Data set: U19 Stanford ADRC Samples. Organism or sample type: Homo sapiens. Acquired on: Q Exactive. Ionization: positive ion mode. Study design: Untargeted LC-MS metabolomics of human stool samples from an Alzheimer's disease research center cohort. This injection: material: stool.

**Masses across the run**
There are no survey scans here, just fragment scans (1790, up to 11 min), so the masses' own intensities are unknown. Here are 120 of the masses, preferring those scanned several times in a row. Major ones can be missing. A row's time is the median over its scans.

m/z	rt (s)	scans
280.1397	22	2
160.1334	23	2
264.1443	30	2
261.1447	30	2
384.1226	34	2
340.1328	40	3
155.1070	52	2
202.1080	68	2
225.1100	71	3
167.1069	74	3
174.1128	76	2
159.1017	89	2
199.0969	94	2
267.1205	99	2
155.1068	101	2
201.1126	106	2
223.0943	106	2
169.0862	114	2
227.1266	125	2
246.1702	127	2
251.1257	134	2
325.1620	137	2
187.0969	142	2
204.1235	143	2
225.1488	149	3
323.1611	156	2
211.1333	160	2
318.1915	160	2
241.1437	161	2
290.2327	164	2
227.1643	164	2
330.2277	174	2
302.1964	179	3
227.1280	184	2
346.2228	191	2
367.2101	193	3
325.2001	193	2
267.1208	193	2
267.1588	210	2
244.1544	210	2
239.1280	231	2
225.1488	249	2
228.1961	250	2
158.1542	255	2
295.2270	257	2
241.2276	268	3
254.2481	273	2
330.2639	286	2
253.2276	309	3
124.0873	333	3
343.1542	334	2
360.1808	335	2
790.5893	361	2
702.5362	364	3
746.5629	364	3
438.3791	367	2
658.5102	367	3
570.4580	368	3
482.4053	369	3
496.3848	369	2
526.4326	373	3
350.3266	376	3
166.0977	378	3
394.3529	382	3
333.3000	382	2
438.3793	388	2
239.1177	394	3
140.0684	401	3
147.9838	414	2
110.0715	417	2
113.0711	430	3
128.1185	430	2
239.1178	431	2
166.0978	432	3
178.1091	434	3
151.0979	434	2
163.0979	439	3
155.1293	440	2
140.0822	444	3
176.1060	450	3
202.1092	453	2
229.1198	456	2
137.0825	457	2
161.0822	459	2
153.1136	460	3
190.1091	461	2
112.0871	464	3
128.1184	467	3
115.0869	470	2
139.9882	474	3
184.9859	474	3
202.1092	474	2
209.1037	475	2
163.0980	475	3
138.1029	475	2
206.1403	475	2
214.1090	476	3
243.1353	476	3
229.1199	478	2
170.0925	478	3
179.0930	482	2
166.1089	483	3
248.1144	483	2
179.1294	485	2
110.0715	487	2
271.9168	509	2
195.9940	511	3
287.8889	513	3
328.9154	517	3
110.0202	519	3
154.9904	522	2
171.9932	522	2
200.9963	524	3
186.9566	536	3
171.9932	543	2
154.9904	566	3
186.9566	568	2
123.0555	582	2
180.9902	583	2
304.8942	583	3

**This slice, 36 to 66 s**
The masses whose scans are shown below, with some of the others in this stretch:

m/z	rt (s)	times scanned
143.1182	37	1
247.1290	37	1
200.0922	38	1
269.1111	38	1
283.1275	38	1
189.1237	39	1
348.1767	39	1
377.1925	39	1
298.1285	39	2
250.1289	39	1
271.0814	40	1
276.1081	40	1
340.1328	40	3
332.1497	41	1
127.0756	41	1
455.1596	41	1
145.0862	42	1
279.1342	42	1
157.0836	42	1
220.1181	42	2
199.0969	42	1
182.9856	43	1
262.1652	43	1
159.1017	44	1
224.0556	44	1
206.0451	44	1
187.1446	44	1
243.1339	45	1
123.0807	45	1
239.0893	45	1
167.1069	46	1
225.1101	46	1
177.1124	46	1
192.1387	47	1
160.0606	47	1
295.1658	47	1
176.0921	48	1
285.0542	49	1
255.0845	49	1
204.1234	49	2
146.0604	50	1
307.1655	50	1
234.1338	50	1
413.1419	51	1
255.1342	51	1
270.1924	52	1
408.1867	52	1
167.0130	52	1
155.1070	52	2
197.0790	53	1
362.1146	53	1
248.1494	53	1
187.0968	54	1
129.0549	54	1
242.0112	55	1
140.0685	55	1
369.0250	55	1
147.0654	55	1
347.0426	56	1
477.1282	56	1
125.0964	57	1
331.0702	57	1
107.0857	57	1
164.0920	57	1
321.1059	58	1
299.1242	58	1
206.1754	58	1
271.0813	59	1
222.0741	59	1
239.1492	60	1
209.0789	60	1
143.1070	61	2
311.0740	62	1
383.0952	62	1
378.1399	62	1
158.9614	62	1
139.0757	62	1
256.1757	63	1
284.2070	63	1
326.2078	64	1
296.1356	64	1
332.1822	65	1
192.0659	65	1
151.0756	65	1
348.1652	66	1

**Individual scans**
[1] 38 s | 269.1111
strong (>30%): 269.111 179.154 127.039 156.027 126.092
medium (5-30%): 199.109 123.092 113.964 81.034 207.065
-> The ion is C10H18N2NaO5+. Another ion of the same compound would help confirm this. (p = 0.98).
Peaks:
  269.111: precursor
  199.109: C9H15N2O3+
  156.027: C4H7NNaO4+
  127.039: C6H7O3+
  126.092: C7H12NO+
  123.092: C7H11N2+
  81.034: C5H5O+

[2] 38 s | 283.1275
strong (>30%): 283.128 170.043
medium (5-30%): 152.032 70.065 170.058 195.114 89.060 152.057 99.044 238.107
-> Mass differences fit CH3NO to 238.107. Small ions: 99.044 C5H7O2+, 89.060 C4H9O2+, 70.065 C4H8N+. Often a marker: 89.060 (polyethylene glycol unit), 70.065 (proline immonium); isomers are possible.

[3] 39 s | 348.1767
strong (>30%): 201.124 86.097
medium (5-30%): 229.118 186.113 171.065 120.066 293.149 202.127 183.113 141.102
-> Likely formula C14H25N3O7 ([M+H]+, ion C14H26N3O7+). (p = 0.99). Class: Polypeptides.
Peaks:
  229.118: C10H17N2O4+
  201.124: C9H17N2O3+
  186.113: C9H16NO3+
  183.113: C9H15N2O2+
  171.065: C8H11O4+
  141.102: C7H13N2O+
  120.066: C4H10NO3+
  86.097: C5H12N+

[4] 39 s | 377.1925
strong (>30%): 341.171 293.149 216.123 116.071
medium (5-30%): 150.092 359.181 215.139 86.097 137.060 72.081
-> Likely formula C16H28N2O8 ([M+H]+, ion C16H29N2O8+). (p = 0.93).
Peaks:
  359.181: C16H27N2O7+
  341.171: C16H25N2O6+
  293.149: C15H21N2O4+
  216.123: C10H18NO4+
  215.139: C10H19N2O3+
  150.092: C9H12NO+
  137.060: C8H9O2+
  116.071: C5H10NO2+
  86.097: C5H12N+
  72.081: C4H10N+

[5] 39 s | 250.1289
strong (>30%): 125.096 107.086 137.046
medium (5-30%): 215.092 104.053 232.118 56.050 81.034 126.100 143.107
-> Likely formula C10H19NO6 ([M+H]+, ion C10H20NO6+). A better scan would help confirm this. (p = 0.93).
Peaks:
  232.118: C10H18NO5+
  215.092: C10H15O5+
  143.107: C8H15O2+
  125.096: C8H13O+
  107.086: C8H11+
  81.034: C5H5O+
  56.050: C3H6N+
Candidates for C10H19NO6 [M+H]+, with the chance of each:
  CC(C)C(NCC1(O)OCC(O)C1O)C(=O)O (in silico) (0.12)
  CC(C)C(NCC(=O)C(O)C(O)CO)C(=O)O (0.12)
  O=C(O)CCCCNCC1(O)OCC(O)C1O (0.03)
  other (0.73)

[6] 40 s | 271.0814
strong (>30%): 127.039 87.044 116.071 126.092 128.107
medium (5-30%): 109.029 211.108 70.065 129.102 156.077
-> Mass differences fit C6H10O5 to 109.029. Small ions: 156.077 C6H10N3O2+, 127.039 C6H7O3+, 116.071 C5H10NO2+, 109.029 C6H5O2+, 87.044 C4H7O2+, 70.065 C4H8N+. Often a marker: 70.065 (proline immonium); isomers are possible.

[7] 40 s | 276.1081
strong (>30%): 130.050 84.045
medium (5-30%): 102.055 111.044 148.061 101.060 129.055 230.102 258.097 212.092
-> Level 3: related to the [M+H]+ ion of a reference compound, CCCC=CC(=O)NC(CCC(=O)O)C(=O)O, with +O2 (+31.9898 Da). So [M+H]+ of C11H17NO7. The scaffold is a hypothesis.
Peaks:
  258.097: C11H16NO6+
  230.102: C10H16NO5+
  212.092: C10H14NO4+
  148.061: C5H10NO4+
  130.050: C5H8NO3+
  129.055: C6H9O3+
  102.055: C4H8NO2+
  101.060: C5H9O2+
  84.045: C4H6NO+

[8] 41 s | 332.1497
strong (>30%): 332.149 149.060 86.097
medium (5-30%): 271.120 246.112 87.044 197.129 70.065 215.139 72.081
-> The ion is C18H22NO5+. (p = 0.91).
Peaks:
  332.149: precursor
  271.120: C16H17NO3+•
  246.112: C14H16NO3+
  149.060: C9H9O2+
  87.044: C4H7O2+
  86.097: C5H12N+
  72.081: C4H10N+
  70.065: C4H8N+

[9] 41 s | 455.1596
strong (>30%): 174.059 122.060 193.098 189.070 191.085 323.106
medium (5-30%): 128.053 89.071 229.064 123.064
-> Likely formula C19H26N4O7S ([M+H]+, ion C19H27N4O7S+). (p = 0.82).
Peaks:
  323.106: C15H19N2O4S+
  229.064: C9H13N2O3S+
  193.098: C10H13N2O2+
  174.059: C7H12NO2S+
  128.053: C6H10NS+
  122.060: C7H8NO+
  89.071: C3H9N2O+
Candidates for C19H26N4O7S [M+H]+, with the chance of each:
  CC(N)C(=O)NC(C(=O)NC(C(=O)O)C1NC(C(=O)O)C(C)(C)S1)c1ccc(O)cc1 (in silico) (0.10)
  other (0.90)

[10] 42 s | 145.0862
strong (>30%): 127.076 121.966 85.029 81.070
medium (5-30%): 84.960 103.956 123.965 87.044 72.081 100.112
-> Likely formula C7H12O3 ([M+H]+, ion C7H13O3+). (p = 0.95).
Peaks:
  127.076: C7H11O2+
  87.044: C4H7O2+
  85.029: C4H5O2+
  81.070: C6H9+

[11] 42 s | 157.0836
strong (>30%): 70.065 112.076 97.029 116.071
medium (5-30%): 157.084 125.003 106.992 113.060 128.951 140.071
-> Small ions: 116.071 C5H10NO2+, 113.060 C6H9O2+, 112.076 C6H10NO+, 97.029 C5H5O2+.

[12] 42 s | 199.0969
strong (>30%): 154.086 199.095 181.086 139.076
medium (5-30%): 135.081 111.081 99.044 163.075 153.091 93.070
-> Mass differences fit H2O to 181.086, 2 H2O to 163.075, C2H4O2 to 139.076, CH2O2 + H2O to 135.081. Small ions: 154.086 C8H12NO2+, 135.081 C9H11O+, 111.081 C7H11O+, 99.044 C5H7O2+, 93.070 C7H9+.

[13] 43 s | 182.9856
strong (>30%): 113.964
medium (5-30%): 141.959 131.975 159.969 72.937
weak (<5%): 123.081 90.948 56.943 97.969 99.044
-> Reads as inorganic or metal-containing ion. (p = 0.80)

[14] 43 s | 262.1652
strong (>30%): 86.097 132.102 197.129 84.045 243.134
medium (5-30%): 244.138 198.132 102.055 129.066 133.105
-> Likely formula C12H23NO5 ([M+H]+, ion C12H24NO5+). A better scan would help confirm this. (p = 0.75).
Peaks:
  132.102: C6H14NO2+
  102.055: C4H8NO2+
  86.097: C5H12N+
  84.045: C4H6NO+

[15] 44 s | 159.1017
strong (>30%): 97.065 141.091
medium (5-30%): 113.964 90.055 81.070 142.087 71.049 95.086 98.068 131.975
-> Likely formula C8H14O3 ([M+H]+, ion C8H15O3+). (p = 0.89).
Peaks:
  141.091: C8H13O2+
  97.065: C6H9O+
  95.086: C7H11+
  81.070: C6H9+
  71.049: C4H7O+

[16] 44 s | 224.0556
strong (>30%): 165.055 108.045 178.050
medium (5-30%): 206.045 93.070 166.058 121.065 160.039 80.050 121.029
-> The ion is C10H10NO5+. (p = 0.98).
Peaks:
  206.045: C10H8NO4+
  178.050: C9H8NO3+
  165.055: C9H9O3+
  160.039: C9H6NO2+
  121.065: C8H9O+
  121.029: C7H5O2+
  108.045: C6H6NO+
  93.070: C7H9+
  80.050: C5H6N+
Candidates for C10H9NO5 [M+H]+, with the chance of each:
  O=Cc1ccc2n1C(CC(=O)O)C(=O)OC2 (in silico) (0.10)
  O=C1C=CC(=NC(CC(=O)O)C(=O)O)C=C1 (in silico) (0.03)
  other (0.87)

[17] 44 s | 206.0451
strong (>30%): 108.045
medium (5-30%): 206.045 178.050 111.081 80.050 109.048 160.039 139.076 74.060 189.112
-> Tentative composition C10H8NO4+. (p = 0.68).
Peaks:
  206.045: precursor
  178.050: C9H8NO3+
  160.039: C9H6NO2+
  108.045: C6H6NO+
Candidates for C10H7NO4 [M+H]+, with the chance of each:
  N#CCC12C=CC(O1)C1C(=O)OC(=O)C12 (0.05)
  7-amino-1,6-benzodioxocine-2,5-dione, Nc1cccc2c1OC(=O)C=CC(=O)O2 (0.05)
  other (0.90)

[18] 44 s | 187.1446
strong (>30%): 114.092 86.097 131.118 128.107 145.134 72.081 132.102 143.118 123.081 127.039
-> Likely formula C9H18N2O2 ([M+H]+, ion C9H19N2O2+). (p = 0.86).
Peaks:
  145.134: C7H17N2O+
  143.118: C7H15N2O+
  132.102: C6H14NO2+
  131.118: C6H15N2O+
  128.107: C7H14NO+
  123.081: C8H11O+
  114.092: C6H12NO+
  86.097: C5H12N+
  72.081: C4H10N+
Candidates for C9H18N2O2 [M+H]+, with the chance of each:
  N-(4-acetamidobutyl)propanamide, CCC(=O)NCCCCNC(C)=O (in silico) (0.13)
  N-(5-acetamidopentyl)acetamide, CC(=O)NCCCCCNC(C)=O (0.07)
  other (0.80)

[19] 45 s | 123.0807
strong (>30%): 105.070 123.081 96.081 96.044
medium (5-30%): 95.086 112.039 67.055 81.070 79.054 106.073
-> Likely formula C8H10O ([M+H]+, ion C8H11O+).

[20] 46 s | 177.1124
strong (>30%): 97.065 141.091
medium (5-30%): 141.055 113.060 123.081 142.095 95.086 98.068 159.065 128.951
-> Likely formula C8H16O4 ([M+H]+, ion C8H17O4+). (p = 0.95).
Peaks:
  141.091: C8H13O2+
  123.081: C8H11O+
  113.060: C6H9O2+
  97.065: C6H9O+
  95.086: C7H11+
Candidates for C8H16O4 [M+H]+, with the chance of each:
  CC(O)C1(O)CCC(O)OC1C (in silico) (0.18)
  2,3-Dihydropyrenophorolic acid, CC(O)CCC(O)CCC(=O)O (0.04)
  other (0.78)

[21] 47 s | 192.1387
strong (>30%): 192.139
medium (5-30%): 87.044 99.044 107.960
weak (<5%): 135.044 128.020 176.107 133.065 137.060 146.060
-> Tentative composition C12H18NO+. This spectrum alone may not be enough to confirm it.

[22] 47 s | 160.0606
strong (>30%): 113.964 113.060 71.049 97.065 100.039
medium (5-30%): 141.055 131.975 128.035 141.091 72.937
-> Likely formula C6H9NO4 ([M+H]+, ion C6H10NO4+). Much of the strong signal is not assigned to this ion.

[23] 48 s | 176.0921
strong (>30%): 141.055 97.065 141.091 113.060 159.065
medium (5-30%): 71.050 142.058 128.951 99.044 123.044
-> The ion is C7H14NO4+. (p = 1.00).
Peaks:
  159.065: C7H11O4+
  141.055: C7H9O3+
  123.044: C7H7O2+
  113.060: C6H9O2+
  99.044: C5H7O2+
  97.065: C6H9O+
  71.050: C4H7O+

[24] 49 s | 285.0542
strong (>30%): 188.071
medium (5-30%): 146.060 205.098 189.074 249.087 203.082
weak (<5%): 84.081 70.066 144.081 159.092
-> Likely 3-(1H-indol-3-yl)-2-(sulfoamino)propanoic acid, O=C(O)C(Cc1c[nH]c2ccccc12)NS(=O)(=O)O (C11H12N2O5S, [M+H]+). (p = 0.73).
Peaks:
  205.098: C11H13N2O2+
  203.082: C11H11N2O2+
  188.071: C11H10NO2+
  159.092: C10H11N2+ tryptophan immonium
  146.060: C9H8NO+
  144.081: C10H10N+
  84.081: C5H10N+
  70.066: C4H8N+
Candidates for C11H12N2O5S [M+H]+, with the chance of each:
  3-(1H-indol-3-yl)-2-(sulfoamino)propanoic acid, O=C(O)C(Cc1c[nH]c2ccccc12)NS(=O)(=O)O (0.73)
  other (0.27)

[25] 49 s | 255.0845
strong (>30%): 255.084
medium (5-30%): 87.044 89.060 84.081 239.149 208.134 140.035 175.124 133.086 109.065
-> Small ions: 133.086 C6H13O3+, 109.065 C7H9O+, 89.060 C4H9O2+, 87.044 C4H7O2+, 84.081 C5H10N+. Often a marker: 133.086 (polyethylene glycol unit), 89.060 (polyethylene glycol unit), 84.081 (lysine or pipecolate immonium); isomers are possible.

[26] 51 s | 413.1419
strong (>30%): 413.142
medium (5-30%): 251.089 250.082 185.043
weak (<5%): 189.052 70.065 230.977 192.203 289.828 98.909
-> Mass differences fit C6H10O5 to 251.089. Small ions: 70.065 C4H8N+. Often a marker: 70.065 (proline immonium); isomers are possible.

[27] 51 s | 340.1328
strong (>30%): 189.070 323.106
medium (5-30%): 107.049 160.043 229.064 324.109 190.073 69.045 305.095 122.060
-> The ion is C15H22N3O4S+. (p = 1.00).
Peaks:
  323.106: C15H19N2O4S+
  305.095: C15H17N2O3S+
  229.064: C9H13N2O3S+
  189.070: C7H13N2O2S+
  160.043: C6H10NO2S+
  122.060: C7H8NO+
  107.049: C7H7O+
  69.045: C3H5N2+

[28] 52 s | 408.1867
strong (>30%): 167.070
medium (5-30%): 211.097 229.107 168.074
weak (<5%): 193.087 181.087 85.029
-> Tentatively COc1cc(CC(O)CO)cc(OC)c1OC1OC(CO)C(O)C(O)C1O or a related isomer (C17H26O10, [M+NH4]+). (p = 0.53).
Peaks:
  229.107: C11H17O5+
  211.097: C11H15O4+
  193.087: C11H13O3+
  167.070: C9H11O3+

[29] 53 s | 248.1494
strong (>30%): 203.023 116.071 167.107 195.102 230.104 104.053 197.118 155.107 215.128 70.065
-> Tentative composition C11H22NO5+. (p = 0.60).
Peaks:
  195.102: C11H15O3+
  167.107: C10H15O2+
  155.107: C9H15O2+
  116.071: C5H10NO2+
  70.065: C4H8N+

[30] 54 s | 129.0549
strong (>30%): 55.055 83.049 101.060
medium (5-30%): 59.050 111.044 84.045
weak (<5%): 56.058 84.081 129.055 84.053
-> The ion is C6H9O3+. May be an in-source fragment. (p = 1.00).
Peaks:
  129.055: precursor
  111.044: C6H7O2+
  101.060: C5H9O2+
  83.049: C5H7O+
  59.050: C3H7O+
  55.055: C4H7+

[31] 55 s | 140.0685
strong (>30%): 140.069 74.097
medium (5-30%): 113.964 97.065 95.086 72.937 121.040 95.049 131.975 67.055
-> Tentative composition C5H11NNaO2+. This spectrum alone may not be enough to confirm it. Much of the strong signal is not assigned to this ion.

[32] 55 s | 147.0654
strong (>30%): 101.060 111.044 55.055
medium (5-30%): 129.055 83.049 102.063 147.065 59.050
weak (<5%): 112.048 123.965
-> Putatively adipic acid (C6H10O4, [M+H]+): O=C(O)CCCCC(=O)O.
Peaks:
  147.065: precursor
  129.055: C6H9O3+
  111.044: C6H7O2+
  101.060: C5H9O2+
  83.049: C5H7O+
  59.050: C3H7O+
  55.055: C4H7+

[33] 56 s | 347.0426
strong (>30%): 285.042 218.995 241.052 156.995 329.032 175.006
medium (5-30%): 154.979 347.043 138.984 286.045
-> Reads as metal adduct ion. (p = 0.59)

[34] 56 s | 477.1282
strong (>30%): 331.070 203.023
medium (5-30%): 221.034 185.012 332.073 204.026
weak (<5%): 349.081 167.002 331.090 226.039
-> Reads as metal adduct ion. (p = 0.73)

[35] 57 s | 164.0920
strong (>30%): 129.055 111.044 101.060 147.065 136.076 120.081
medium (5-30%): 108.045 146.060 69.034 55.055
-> Appears at about the same time as scan 32, and the two masses fit one molecule, C6H10O4, as [M+H]+ there and [M+NH4]+ here. Likely adipic acid, O=C(O)CCCCC(=O)O (C6H10O4, [M+NH4]+). (p = 0.72).
Peaks:
  147.065: C6H11O4+
  129.055: C6H9O3+
  111.044: C6H7O2+
  101.060: C5H9O2+
  69.034: C4H5O+
  55.055: C4H7+
Candidates for C6H10O4 [M+NH4]+, with the chance of each:
  adipic acid, O=C(O)CCCCC(=O)O (0.72)
  3-Methylglutaric acid, CC(CC(=O)O)CC(=O)O (0.05)
  2-Methylglutaric acid, CC(CCC(=O)O)C(=O)O (0.04)
  other (0.19)

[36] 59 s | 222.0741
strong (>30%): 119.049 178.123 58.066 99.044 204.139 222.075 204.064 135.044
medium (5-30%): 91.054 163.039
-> Tentative composition C9H13NNaO4+. Another ion of the same compound would help confirm this. (p = 0.72).
Peaks:
  222.075: precursor
  204.064: C9H11NNaO3+
  163.039: C9H7O3+
  135.044: C8H7O2+
  119.049: C8H7O+
  99.044: C5H7O2+
  91.054: C7H7+
  58.066: C3H8N+

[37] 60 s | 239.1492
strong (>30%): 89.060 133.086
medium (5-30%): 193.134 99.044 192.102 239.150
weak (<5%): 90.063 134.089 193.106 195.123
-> The ion is C10H23O6+. May be an in-source fragment. (p = 1.00).
Peaks:
  239.150: precursor
  133.086: C6H13O3+
  99.044: C5H7O2+
  89.060: C4H9O2+

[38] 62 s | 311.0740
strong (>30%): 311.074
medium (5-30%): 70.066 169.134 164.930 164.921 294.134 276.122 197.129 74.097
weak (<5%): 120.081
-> Small ions: 120.081 C8H10N+, 74.097 C4H12N+, 70.066 C4H8N+. Often a marker: 120.081 (phenylalanine immonium), 70.066 (proline immonium); isomers are possible.

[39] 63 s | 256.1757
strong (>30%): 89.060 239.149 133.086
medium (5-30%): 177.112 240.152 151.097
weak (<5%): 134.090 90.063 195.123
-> pentaethylene glycol, OCCOCCOCCOCCOCCO; C10H22O6, [M+NH4]+. No standard was run. (p = 0.91).
Peaks:
  239.149: C10H23O6+
  177.112: C8H17O4+
  151.097: C6H15O4+
  133.086: C6H13O3+
  89.060: C4H9O2+
Candidates for C10H22O6 [M+NH4]+, with the chance of each:
  pentaethylene glycol, OCCOCCOCCOCCOCCO (0.91)
  other (0.09)

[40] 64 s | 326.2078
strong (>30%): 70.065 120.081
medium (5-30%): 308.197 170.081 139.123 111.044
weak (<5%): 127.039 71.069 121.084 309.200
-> Likely formula C16H27N3O4 ([M+H]+, ion C16H28N3O4+). (p = 0.86).
Peaks:
  308.197: C16H26N3O3+
  170.081: C8H12NO3+
  139.123: C8H15N2+
  120.081: C8H10N+
  111.044: C6H7O2+
  70.065: C4H8N+
Candidates for C16H27N3O4 [M+H]+, with the chance of each:
  Ile-Pro-Pro, CCC(C)C(N)C(=O)N1CCCC1C(=O)N1CCCC1C(=O)O (0.18)
  Leu-Pro-Pro, CC(C)CC(N)C(=O)N1CCCC1C(=O)N1CCCC1C(=O)O (0.11)
  Pro-Ile-Pro, CCC(C)C(NC(=O)C1CCCN1)C(=O)N1CCCC1C(=O)O (0.03)
  other (0.68)

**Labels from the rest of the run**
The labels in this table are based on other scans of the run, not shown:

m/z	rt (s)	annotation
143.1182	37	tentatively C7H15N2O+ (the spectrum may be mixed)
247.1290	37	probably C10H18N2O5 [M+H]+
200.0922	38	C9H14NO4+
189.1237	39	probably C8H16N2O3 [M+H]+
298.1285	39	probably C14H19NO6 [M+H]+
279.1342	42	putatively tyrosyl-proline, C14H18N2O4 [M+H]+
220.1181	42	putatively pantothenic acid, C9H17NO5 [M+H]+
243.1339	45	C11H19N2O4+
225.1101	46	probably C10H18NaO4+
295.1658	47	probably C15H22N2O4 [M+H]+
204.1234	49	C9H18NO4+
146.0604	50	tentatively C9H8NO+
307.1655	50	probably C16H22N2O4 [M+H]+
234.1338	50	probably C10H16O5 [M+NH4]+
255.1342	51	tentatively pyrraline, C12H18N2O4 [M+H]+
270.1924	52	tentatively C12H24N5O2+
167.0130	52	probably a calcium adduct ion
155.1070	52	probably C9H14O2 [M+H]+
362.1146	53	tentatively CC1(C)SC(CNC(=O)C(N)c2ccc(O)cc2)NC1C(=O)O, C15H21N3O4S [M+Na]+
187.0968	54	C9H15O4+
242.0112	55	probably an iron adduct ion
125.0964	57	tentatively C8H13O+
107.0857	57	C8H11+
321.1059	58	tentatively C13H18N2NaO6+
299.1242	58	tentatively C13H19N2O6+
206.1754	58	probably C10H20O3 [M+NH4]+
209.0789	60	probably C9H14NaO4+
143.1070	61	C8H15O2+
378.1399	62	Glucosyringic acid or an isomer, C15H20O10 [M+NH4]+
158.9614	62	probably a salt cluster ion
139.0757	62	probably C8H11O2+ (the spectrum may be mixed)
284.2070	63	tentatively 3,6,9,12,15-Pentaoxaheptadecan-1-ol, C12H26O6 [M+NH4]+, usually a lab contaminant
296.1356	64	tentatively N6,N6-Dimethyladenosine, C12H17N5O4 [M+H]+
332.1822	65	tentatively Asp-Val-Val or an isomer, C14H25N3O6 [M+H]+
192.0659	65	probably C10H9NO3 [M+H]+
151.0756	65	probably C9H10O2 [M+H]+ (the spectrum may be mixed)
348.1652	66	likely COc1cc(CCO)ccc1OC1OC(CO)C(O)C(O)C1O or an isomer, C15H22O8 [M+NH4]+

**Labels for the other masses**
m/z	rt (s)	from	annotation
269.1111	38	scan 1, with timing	probably [M+Na]+ of the molecule that gives 247.1290 (C10H18N2O5)
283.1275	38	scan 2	unassigned
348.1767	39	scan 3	probably C14H25N3O7 [M+H]+
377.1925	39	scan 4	probably C16H28N2O8 [M+H]+
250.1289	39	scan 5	probably C10H19NO6 [M+H]+
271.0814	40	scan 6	unassigned
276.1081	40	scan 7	probably C11H17NO7 [M+H]+
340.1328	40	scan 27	C15H22N3O4S+
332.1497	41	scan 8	C18H22NO5+
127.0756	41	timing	probably [M+H-H2O]+ of the molecule that gives 145.0862 (C7H12O3)
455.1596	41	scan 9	probably C19H26N4O7S [M+H]+
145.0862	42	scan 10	probably C7H12O3 [M+H]+
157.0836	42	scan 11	unassigned
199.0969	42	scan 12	unassigned
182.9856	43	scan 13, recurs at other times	probably an inorganic or metal-containing ion (perhaps background, or a peak's tail)
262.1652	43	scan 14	probably C12H23NO5 [M+H]+
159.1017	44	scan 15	probably C8H14O3 [M+H]+
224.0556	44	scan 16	C10H10NO5+
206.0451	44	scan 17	tentatively C10H8NO4+
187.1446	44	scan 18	probably C9H18N2O2 [M+H]+
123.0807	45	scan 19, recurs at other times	probably C8H10O [M+H]+ (perhaps background, or a peak's tail)
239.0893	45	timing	probably [M+Na]+ of the molecule that gives 234.1338 (C10H16O5)
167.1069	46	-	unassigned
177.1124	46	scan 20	probably C8H16O4 [M+H]+
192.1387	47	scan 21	tentatively C12H18NO+
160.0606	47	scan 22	probably C6H9NO4 [M+H]+ (the spectrum may be mixed)
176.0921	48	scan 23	C7H14NO4+
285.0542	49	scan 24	likely 3-(1H-indol-3-yl)-2-(sulfoamino)propanoic acid, C11H12N2O5S [M+H]+
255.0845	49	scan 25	unassigned
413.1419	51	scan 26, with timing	probably [M+Na]+ of the molecule that gives 408.1867 (tentatively COc1cc(CC(O)CO)cc(OC)c1OC1OC(CO)C(O)C(O)C1O or an isomer)
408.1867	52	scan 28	tentatively COc1cc(CC(O)CO)cc(OC)c1OC1OC(CO)C(O)C(O)C1O or an isomer, C17H26O10 [M+NH4]+
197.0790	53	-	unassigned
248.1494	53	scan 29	tentatively C11H22NO5+
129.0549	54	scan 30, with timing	probably [M+H-H2O]+ of the molecule that gives 147.0654 (putatively adipic acid)
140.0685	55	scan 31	tentatively C5H11NNaO2+ (the spectrum may be mixed)
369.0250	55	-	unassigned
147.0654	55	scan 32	putatively adipic acid, C6H10O4 [M+H]+
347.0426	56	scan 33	probably a metal adduct ion
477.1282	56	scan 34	probably a metal adduct ion
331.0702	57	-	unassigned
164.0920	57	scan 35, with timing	probably [M+NH4]+ of the molecule that gives 147.0654 (putatively adipic acid)
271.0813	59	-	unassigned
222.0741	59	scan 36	tentatively C9H13NNaO4+
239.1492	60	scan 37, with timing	probably [M+H]+ of the molecule that gives 256.1757 (pentaethylene glycol), usually a lab contaminant
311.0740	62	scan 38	unassigned
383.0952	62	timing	probably [M+Na]+ of the molecule that gives 378.1399 (Glucosyringic acid or an isomer)
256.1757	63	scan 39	pentaethylene glycol, C10H22O6 [M+NH4]+, usually a lab contaminant
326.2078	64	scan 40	probably C16H27N3O4 [M+H]+

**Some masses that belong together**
- At 37 s, 2 masses probably come from one molecule, C10H18N2O5: 247.1290 [M+H]+ and 269.1111 [M+Na]+.
- At 42 s, 2 masses probably come from one molecule, C7H12O3: 145.0862 [M+H]+ and 127.0756 [M+H-H2O]+.
- At 50 s, 2 masses probably come from one molecule, C10H16O5: 234.1338 [M+NH4]+ and 239.0893 [M+Na]+.
- At 52 s, 2 masses probably come from one molecule, tentatively COc1cc(CC(O)CO)cc(OC)c1OC1OC(CO)C(O)C(O)C1O or an isomer (C17H26O10): 408.1867 [M+NH4]+ and 413.1419 [M+Na]+.
- At 55 s, 3 masses probably come from one molecule, putatively adipic acid (C6H10O4): 147.0654 [M+H]+, 164.0920 [M+NH4]+ and 129.0549 [M+H-H2O]+.
- At 62 s, 2 masses probably come from one molecule, Glucosyringic acid or an isomer (C15H20O10): 378.1399 [M+NH4]+ and 383.0952 [M+Na]+.
- At 63 s, 2 masses probably come from one molecule, pentaethylene glycol (C10H22O6), usually a lab contaminant: 256.1757 [M+NH4]+ and 239.1492 [M+H]+.